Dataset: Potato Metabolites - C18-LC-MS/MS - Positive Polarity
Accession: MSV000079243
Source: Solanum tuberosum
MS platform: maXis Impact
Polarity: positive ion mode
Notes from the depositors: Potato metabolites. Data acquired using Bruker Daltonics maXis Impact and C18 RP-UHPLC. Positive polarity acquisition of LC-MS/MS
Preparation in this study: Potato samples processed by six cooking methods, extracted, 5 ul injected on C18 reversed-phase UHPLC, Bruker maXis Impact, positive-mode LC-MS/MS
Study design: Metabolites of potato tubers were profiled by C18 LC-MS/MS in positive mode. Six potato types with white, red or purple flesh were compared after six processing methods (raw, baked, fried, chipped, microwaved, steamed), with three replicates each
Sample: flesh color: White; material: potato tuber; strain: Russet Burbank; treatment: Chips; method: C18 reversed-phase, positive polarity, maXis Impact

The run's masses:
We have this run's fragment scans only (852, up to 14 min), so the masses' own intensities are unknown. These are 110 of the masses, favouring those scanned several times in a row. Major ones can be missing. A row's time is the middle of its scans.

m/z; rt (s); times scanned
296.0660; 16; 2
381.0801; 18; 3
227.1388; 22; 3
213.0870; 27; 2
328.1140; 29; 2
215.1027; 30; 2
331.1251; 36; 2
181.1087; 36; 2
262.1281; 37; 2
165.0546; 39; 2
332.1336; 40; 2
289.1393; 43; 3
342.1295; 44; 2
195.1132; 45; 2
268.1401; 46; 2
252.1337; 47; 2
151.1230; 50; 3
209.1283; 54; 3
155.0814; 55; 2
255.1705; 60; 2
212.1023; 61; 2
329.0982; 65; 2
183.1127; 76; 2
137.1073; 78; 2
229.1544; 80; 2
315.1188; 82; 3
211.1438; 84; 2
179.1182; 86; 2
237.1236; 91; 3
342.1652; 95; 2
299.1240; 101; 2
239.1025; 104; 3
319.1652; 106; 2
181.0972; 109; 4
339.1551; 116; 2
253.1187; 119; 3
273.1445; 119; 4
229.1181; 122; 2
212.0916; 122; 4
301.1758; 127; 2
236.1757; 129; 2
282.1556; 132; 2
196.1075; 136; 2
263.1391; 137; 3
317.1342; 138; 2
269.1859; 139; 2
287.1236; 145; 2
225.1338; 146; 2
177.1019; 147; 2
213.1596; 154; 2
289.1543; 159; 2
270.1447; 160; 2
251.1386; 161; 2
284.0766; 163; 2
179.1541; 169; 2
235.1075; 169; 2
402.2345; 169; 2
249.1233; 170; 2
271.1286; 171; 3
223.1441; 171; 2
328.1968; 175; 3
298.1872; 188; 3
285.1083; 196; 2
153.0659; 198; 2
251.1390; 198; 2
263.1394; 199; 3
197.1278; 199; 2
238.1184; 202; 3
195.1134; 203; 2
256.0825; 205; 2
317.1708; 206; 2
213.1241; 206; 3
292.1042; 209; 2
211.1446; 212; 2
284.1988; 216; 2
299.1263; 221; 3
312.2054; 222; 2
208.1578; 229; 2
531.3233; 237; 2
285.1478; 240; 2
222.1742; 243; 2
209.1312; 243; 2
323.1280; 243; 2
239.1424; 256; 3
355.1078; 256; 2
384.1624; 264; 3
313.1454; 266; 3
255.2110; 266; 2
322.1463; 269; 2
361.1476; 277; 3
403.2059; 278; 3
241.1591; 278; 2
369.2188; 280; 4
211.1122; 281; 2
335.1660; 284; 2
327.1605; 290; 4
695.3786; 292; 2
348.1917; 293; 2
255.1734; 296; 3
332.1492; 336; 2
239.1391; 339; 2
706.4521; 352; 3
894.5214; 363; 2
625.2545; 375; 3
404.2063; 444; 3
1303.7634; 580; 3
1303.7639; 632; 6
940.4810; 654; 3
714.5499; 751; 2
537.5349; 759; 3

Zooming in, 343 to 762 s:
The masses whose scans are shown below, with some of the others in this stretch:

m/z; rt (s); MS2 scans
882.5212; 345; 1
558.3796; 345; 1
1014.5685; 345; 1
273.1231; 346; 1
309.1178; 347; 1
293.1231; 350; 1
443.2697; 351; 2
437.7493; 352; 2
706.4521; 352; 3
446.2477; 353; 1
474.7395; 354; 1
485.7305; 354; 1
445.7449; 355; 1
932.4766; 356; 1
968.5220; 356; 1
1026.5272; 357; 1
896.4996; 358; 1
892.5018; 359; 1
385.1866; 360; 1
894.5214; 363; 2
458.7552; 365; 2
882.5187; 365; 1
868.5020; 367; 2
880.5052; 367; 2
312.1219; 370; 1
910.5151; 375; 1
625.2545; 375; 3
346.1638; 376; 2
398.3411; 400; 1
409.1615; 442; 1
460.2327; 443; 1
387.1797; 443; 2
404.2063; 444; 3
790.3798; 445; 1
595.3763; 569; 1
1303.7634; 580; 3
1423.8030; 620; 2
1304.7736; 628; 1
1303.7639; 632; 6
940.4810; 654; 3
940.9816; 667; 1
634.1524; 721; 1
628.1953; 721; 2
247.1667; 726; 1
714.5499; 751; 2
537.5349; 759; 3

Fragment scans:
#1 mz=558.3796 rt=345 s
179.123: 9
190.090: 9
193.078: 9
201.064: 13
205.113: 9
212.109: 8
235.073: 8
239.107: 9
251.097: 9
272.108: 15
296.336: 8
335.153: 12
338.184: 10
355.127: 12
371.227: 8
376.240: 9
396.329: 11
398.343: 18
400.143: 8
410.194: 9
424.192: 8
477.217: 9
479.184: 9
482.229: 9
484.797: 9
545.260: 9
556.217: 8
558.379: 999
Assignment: Tentative composition C33H52NO6+. This scan alone may not settle the call.

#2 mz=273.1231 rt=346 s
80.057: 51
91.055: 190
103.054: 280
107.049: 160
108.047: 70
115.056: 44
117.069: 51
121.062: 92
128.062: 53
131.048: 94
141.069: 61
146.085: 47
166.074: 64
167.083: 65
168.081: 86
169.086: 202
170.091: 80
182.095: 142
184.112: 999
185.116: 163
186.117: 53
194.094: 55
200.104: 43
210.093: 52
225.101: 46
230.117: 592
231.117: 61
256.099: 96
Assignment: Likely formula C15H16N2O3 ([M+H]+, ion C15H17N2O3+). (p = 0.96).
Annotated peaks:
- m/z 91.055 C7H7+ (loss of C8H10N2O3)
- m/z 103.054 C8H7+ (loss of C7H10N2O3)
- m/z 107.049 C7H7O+ (loss of C8H10N2O2)
- m/z 117.069 C9H9+ (loss of C6H8N2O3)
- m/z 121.062 C3H9N2O3+ (loss of C12H8)
- m/z 131.048 C9H7O+ (loss of C6H10N2O2)
- m/z 141.069 C11H9+ (loss of C4H8N2O3)
- m/z 168.081 C12H10N+ (loss of C3H7NO3)
- m/z 169.086 C9H13O3+ (loss of C6H4N2)
- m/z 182.095 C10H14O3+•
- m/z 184.112 C13H14N+ (loss of C2H3NO3)
- m/z 225.101 C14H13N2O+ (loss of CH4O2)
- m/z 230.117 C14H16NO2+ (loss of HNCO)

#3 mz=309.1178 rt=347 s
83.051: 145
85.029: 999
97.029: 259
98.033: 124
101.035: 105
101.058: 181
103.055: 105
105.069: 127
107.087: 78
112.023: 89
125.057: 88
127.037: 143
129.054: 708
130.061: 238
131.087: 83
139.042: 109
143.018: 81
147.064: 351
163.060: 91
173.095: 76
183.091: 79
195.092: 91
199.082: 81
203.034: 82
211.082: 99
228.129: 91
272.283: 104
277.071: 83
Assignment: Composition C12H21O9+; not identified further. (p = 0.99).
Annotated peaks:
- m/z 85.029 C4H5O2+
- m/z 97.029 C5H5O2+
- m/z 103.055 C8H7+
- m/z 105.069 C8H9+
- m/z 107.087 C8H11+
- m/z 129.054 C6H9O3+ (loss of C6H12O6)
- m/z 147.064 C6H11O4+ (loss of C6H10O5)
- m/z 163.060 C6H11O5+ (loss of C6H10O4)
- m/z 199.082 C6H15O7+ (loss of C6H6O2)
- m/z 211.082 C7H15O7+ (loss of C5H6O2)
Structure candidates, most likely first:
- Neohesperidose, CC1OC(OC2C(O)OC(CO)C(O)C2O)C(O)C(O)C1O as [M+H-H2O]+ (23%)
- OCC1OC(OC2C3COC2C(O)CO3)C(O)C(O)C1O as [M+H]+ (4%)
- none of these (73%)

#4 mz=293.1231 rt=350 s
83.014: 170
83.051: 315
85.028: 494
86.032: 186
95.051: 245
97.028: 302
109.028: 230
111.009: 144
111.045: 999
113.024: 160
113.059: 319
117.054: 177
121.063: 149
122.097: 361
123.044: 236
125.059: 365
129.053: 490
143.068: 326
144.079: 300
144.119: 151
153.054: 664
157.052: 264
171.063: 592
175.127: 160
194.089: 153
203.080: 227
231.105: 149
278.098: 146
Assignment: Losses from the precursor: C6H12O6 to 113.059. By mass alone: 122.097 C8H12N+, 117.054 C5H9O3+, 113.024 C5H5O3+, 111.045 C6H7O2+, 111.009 C5H3O3+. Candidate ion formulas, none certain: C13H17N4O4+, score 0.13.

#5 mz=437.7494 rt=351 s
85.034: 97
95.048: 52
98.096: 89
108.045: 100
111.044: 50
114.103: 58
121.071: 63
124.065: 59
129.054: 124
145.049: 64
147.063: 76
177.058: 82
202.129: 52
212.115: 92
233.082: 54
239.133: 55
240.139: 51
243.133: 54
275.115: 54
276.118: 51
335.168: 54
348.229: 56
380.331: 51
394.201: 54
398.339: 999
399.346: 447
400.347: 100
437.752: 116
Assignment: By mass alone: 108.045 C6H6NO+, 98.096 C6H12N+.

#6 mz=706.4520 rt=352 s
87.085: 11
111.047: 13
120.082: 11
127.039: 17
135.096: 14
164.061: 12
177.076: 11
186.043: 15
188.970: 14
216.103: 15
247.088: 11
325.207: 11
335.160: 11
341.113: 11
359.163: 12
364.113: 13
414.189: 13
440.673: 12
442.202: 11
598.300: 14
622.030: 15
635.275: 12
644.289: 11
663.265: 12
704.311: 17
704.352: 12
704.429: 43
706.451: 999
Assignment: Tentative composition C39H64NO10+. This scan alone may not settle the call.

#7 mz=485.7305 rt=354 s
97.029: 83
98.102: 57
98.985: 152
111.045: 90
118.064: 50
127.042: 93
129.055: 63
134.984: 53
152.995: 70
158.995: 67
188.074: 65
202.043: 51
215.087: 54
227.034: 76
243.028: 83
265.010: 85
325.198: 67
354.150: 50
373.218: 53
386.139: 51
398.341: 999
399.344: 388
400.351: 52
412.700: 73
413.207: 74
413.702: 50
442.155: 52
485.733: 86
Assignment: By mass alone: 111.045 C6H7O2+, 97.029 C5H5O2+.

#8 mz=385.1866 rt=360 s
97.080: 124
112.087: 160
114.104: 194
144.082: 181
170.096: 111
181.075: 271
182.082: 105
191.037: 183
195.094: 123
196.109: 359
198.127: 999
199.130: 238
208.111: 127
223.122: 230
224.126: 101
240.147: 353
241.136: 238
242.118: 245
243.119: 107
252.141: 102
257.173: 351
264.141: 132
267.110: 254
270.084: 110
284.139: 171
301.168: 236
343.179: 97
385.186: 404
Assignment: By mass alone: 170.096 C12H12N+, 144.082 C10H10N+.

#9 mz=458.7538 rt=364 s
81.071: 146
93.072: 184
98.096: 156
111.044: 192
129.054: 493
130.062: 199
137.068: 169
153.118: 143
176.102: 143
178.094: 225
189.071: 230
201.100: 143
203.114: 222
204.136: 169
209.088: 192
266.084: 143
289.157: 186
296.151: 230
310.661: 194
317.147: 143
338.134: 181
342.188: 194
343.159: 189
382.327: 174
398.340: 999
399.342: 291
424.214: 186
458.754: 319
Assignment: By mass alone: 98.096 C6H12N+, 81.071 C6H9+.

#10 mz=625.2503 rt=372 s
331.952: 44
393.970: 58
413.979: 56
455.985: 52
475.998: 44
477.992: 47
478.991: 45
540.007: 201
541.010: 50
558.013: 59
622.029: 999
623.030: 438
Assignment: Tentative composition C36H37N2O8+. Some main peaks are unassigned, so the spectrum may be mixed.

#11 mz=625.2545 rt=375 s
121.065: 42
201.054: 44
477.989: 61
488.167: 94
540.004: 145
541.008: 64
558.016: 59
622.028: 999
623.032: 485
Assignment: Tentative composition C36H37N2O8+. Some main peaks are unassigned, so the spectrum may be mixed.

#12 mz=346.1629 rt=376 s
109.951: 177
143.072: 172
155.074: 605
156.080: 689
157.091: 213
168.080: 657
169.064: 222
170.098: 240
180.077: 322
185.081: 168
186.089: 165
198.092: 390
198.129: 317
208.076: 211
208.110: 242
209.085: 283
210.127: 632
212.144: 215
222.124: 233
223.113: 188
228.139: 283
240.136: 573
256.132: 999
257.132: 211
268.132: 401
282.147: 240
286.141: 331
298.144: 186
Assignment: Tentative composition C19H24NO5+. This scan alone may not settle the call. (p = 0.80).
Annotated peaks:
- m/z 143.072 C10H9N+•
- m/z 156.080 C11H10N+ (loss of C8H14O5)
- m/z 168.080 C12H10N+ (loss of C7H14O5)
- m/z 169.064 C12H9O+ (loss of C7H15NO4)
- m/z 185.081 C9H13O4+ (loss of C10H11NO)
- m/z 198.092 C13H12NO+ (loss of C6H12O4)
- m/z 198.129 C14H16N+ (loss of C5H8O5)
- m/z 208.110 C12H16O3+•
- m/z 209.085 C14H11NO+•
- m/z 210.127 C15H16N+ (loss of C4H8O5)
- m/z 212.144 C15H18N+ (loss of C4H6O5)
- m/z 222.124 C13H18O3+•
- m/z 223.113 C16H15O+ (loss of C3H9NO4)
- m/z 228.139 C15H18NO+ (loss of C4H6O4)
- m/z 240.136 C16H18NO+ (loss of C3H6O4)
- m/z 256.132 C16H18NO2+ (loss of C3H6O3)
- m/z 268.132 C17H18NO2+ (loss of C2H6O3)
- m/z 282.147 C18H20NO2+ (loss of CH2O2 + H2O)
- m/z 298.144 C18H20NO3+ (loss of CH4O2)

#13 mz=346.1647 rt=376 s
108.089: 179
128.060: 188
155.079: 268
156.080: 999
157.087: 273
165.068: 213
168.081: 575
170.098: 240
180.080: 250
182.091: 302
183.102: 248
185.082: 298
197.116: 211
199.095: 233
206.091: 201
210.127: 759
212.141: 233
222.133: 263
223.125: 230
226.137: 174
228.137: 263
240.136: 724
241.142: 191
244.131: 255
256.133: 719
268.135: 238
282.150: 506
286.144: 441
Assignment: Likely formula C19H23NO5 ([M+H]+, ion C19H24NO5+). (p = 0.75).
Annotated peaks:
- m/z 156.080 C11H10N+ (loss of C8H14O5)
- m/z 157.087 C8H13O3+ (loss of C11H11NO2)
- m/z 168.081 C12H10N+ (loss of C7H14O5)
- m/z 180.080 C13H10N+ (loss of C6H14O5)
- m/z 183.102 C10H15O3+ (loss of C9H9NO2)
- m/z 185.082 C12H11NO+•
- m/z 197.116 C11H17O3+ (loss of C8H7NO2)
- m/z 199.095 C10H15O4+ (loss of C9H9NO)
- m/z 210.127 C15H16N+ (loss of C4H8O5)
- m/z 228.137 C15H18NO+ (loss of C4H6O4)
- m/z 240.136 C13H20O4+•
- m/z 241.142 C13H21O4+ (loss of C6H3NO)
- m/z 244.131 C15H18NO2+ (loss of C4H6O3)
- m/z 256.133 C16H18NO2+ (loss of C3H6O3)
- m/z 282.150 C18H20NO2+ (loss of CH2O2 + H2O)
- m/z 286.144 C17H20NO3+ (loss of C2H4O2)

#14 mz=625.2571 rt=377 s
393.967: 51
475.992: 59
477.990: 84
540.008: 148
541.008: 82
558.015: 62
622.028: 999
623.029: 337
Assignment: Tentative composition C36H37N2O8+. Some main peaks are unassigned, so the spectrum may be mixed.

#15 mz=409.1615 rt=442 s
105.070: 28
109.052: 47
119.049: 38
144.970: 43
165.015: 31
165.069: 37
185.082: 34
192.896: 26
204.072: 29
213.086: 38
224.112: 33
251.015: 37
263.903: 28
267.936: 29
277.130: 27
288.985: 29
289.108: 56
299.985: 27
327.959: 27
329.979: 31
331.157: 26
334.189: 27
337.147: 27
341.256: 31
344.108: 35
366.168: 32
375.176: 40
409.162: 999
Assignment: Tentative composition C22H26NaO6+. This ion alone may not settle the call.

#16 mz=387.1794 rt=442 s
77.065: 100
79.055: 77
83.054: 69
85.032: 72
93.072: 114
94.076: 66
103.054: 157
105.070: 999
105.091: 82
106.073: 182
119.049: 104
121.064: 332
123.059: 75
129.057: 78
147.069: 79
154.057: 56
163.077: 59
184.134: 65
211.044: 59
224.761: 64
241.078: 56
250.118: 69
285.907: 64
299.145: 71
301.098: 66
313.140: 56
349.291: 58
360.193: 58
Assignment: Likely formula C22H26O6 ([M+H]+, ion C22H27O6+). (p = 0.74).
Annotated peaks:
- m/z 79.055 C6H7+
- m/z 103.054 C8H7+
- m/z 105.070 C8H9+
- m/z 105.091 C5H13O2+
- m/z 119.049 C8H7O+
- m/z 121.064 C8H9O+
Structure candidates for C22H26O6 [M+H]+, most likely first:
- Cc1ccc(C2OC3COC(c4ccc(C)cc4)OC3C(C(O)CO)O2)cc1 (38%)
- Cc1ccc(C2OCC(C(O)C(O)C3COC(c4ccc(C)cc4)O3)O2)cc1 (8%)
- Cc1ccc(C2OC3COC(c4ccccc4C)OC3C(C(O)CO)O2)cc1 (6%)
- Cc1cccc(C2OC3COC(c4cccc(C)c4)OC3C(C(O)CO)O2)c1 (5%)
- none of these (43%)

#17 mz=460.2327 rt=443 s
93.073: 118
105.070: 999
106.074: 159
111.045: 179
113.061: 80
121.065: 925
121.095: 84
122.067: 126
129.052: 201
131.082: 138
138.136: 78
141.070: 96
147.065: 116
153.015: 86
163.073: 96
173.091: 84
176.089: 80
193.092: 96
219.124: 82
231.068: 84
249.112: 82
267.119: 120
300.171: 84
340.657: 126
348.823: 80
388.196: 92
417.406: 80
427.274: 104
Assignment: Tentative composition C25H34NO7+. This scan alone may not settle the call. (p = 0.78).
Annotated peaks:
- m/z 105.070 C8H9+
- m/z 111.045 C6H7O2+
- m/z 121.065 C8H9O+
- m/z 141.070 C11H9+
- m/z 147.065 C6H11O4+
- m/z 249.112 C14H17O4+

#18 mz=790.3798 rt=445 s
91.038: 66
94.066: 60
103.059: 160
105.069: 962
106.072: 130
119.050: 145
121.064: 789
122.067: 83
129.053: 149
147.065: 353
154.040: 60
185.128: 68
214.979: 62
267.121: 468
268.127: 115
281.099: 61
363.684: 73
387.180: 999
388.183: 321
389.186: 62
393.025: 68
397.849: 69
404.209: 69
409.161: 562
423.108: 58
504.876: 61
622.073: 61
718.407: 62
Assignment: Elutes with scan 16, and together they fit one molecule, C22H26O6, as [M+H]+ there and [2M+NH4]+ here. That would make the ion C44H56NO12+.
Annotated peaks:
- m/z 91.038 C3H7O3+
- m/z 94.066 C6H8N+
- m/z 105.069 C8H9+
- m/z 119.050 C8H7O+
- m/z 121.064 C8H9O+
- m/z 147.065 C6H11O4+
- m/z 267.121 C14H19O5+
- m/z 387.180 C22H27O6+
- m/z 404.209 C22H30NO6+
- m/z 423.108 C23H19O8+

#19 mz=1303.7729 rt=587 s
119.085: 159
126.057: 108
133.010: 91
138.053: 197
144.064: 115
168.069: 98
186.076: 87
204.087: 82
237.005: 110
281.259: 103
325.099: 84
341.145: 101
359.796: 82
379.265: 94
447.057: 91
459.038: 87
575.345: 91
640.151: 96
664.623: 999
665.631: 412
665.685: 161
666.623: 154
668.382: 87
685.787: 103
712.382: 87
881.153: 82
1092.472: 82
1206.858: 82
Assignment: By mass alone: 119.085 C9H11+.

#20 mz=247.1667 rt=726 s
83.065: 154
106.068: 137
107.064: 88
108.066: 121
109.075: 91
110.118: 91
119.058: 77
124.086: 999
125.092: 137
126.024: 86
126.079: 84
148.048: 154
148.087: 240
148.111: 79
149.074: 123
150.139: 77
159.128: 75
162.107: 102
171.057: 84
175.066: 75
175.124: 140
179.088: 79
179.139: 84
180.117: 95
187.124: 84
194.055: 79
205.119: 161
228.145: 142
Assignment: Tentative composition C12H19N6+. (p = 0.85).
Annotated peaks:
- m/z 109.075 C6H9N2+ (loss of C6H10N4)
- m/z 124.086 C6H10N3+ (loss of C6H9N3)
- m/z 148.087 C8H10N3+ (loss of C4H9N3)
- m/z 205.119 C9H13N6+ (loss of C3H6)

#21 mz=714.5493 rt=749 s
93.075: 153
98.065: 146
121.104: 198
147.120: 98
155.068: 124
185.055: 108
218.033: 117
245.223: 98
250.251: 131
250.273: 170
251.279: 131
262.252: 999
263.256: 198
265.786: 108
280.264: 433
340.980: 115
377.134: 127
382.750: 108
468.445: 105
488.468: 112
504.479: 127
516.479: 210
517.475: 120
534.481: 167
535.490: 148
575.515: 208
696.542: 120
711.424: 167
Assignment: Probably HexCer 34:2;O3, C40H75NO9, as [M+H]+. (p = 0.75).
Annotated peaks:
- m/z 262.252 C18H32N+
- m/z 280.264 C18H34NO+
- m/z 488.468 C29H62NO4+
- m/z 504.479 C33H62NO2+
- m/z 516.479 C34H62NO2+ (loss of C6H14O7)
- m/z 517.475 C38H61+
- m/z 534.481 C38H62O+•
- m/z 535.490 C38H63O+
- m/z 696.542 C40H74NO8+ (loss of H2O)

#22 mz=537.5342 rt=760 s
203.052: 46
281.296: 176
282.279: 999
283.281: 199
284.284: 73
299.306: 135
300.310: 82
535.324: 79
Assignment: Likely formula C34H68N2O2 ([M+H]+, ion C34H69N2O2+). This scan alone may not settle the call. (p = 0.86).
Annotated peaks:
- m/z 281.296 C18H37N2+
- m/z 282.279 C18H36NO+
- m/z 299.306 C18H39N2O+
Structure candidates for C34H68N2O2 [M+H]+, most likely first:
- N-[2-(hexadecanoylamino)ethyl]hexadecanamide, CCCCCCCCCCCCCCCC(=O)NCCNC(=O)CCCCCCCCCCCCCCC (37%)
- 2-hexyl-N-[2-(2-hexyldecanoylamino)ethyl]decanamide, CCCCCCCCC(CCCCCC)C(=O)NCCNC(=O)C(CCCCCC)CCCCCCCC (5%)
- none of these (58%)

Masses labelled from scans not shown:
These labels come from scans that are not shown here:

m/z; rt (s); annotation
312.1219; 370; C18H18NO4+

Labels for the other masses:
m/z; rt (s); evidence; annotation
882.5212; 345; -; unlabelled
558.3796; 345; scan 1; tentatively C33H52NO6+
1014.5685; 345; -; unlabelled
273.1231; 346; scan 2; probably C15H16N2O3 [M+H]+
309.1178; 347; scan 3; C12H21O9+
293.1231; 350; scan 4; unlabelled
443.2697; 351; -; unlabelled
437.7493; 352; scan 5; unlabelled
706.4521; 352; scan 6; tentatively C39H64NO10+
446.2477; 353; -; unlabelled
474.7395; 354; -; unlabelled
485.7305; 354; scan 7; unlabelled
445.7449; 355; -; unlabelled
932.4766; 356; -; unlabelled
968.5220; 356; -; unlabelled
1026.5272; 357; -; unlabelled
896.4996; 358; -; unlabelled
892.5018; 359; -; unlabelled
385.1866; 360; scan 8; unlabelled
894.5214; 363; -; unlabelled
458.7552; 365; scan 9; unlabelled
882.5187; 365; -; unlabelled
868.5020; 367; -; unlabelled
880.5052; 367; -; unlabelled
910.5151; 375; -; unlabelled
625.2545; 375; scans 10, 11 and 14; tentatively C36H37N2O8+ (the spectrum may be mixed)
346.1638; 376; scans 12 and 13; probably C19H23NO5 [M+H]+
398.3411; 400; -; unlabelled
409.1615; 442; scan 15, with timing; probably [M+Na]+ of the molecule that gives 387.1797 (C22H26O6)
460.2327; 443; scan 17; tentatively C25H34NO7+
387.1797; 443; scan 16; probably C22H26O6 [M+H]+
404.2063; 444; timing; probably [M+NH4]+ of the molecule that gives 387.1797 (C22H26O6)
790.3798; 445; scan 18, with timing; probably [2M+NH4]+ of the molecule that gives 387.1797 (C22H26O6)
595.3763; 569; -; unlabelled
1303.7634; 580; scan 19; unlabelled
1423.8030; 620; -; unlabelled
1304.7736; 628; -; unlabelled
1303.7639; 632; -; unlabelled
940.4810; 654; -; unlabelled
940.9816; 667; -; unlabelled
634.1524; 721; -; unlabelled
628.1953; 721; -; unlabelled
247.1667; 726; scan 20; tentatively C12H19N6+
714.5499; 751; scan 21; likely HexCer 34:2;O3, C40H75NO9 [M+H]+
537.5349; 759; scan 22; probably C34H68N2O2 [M+H]+

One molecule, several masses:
- At 443 s, 4 masses probably come from one molecule, C22H26O6: 387.1797 [M+H]+, 409.1615 [M+Na]+, 404.2063 [M+NH4]+ and 790.3798 [2M+NH4]+.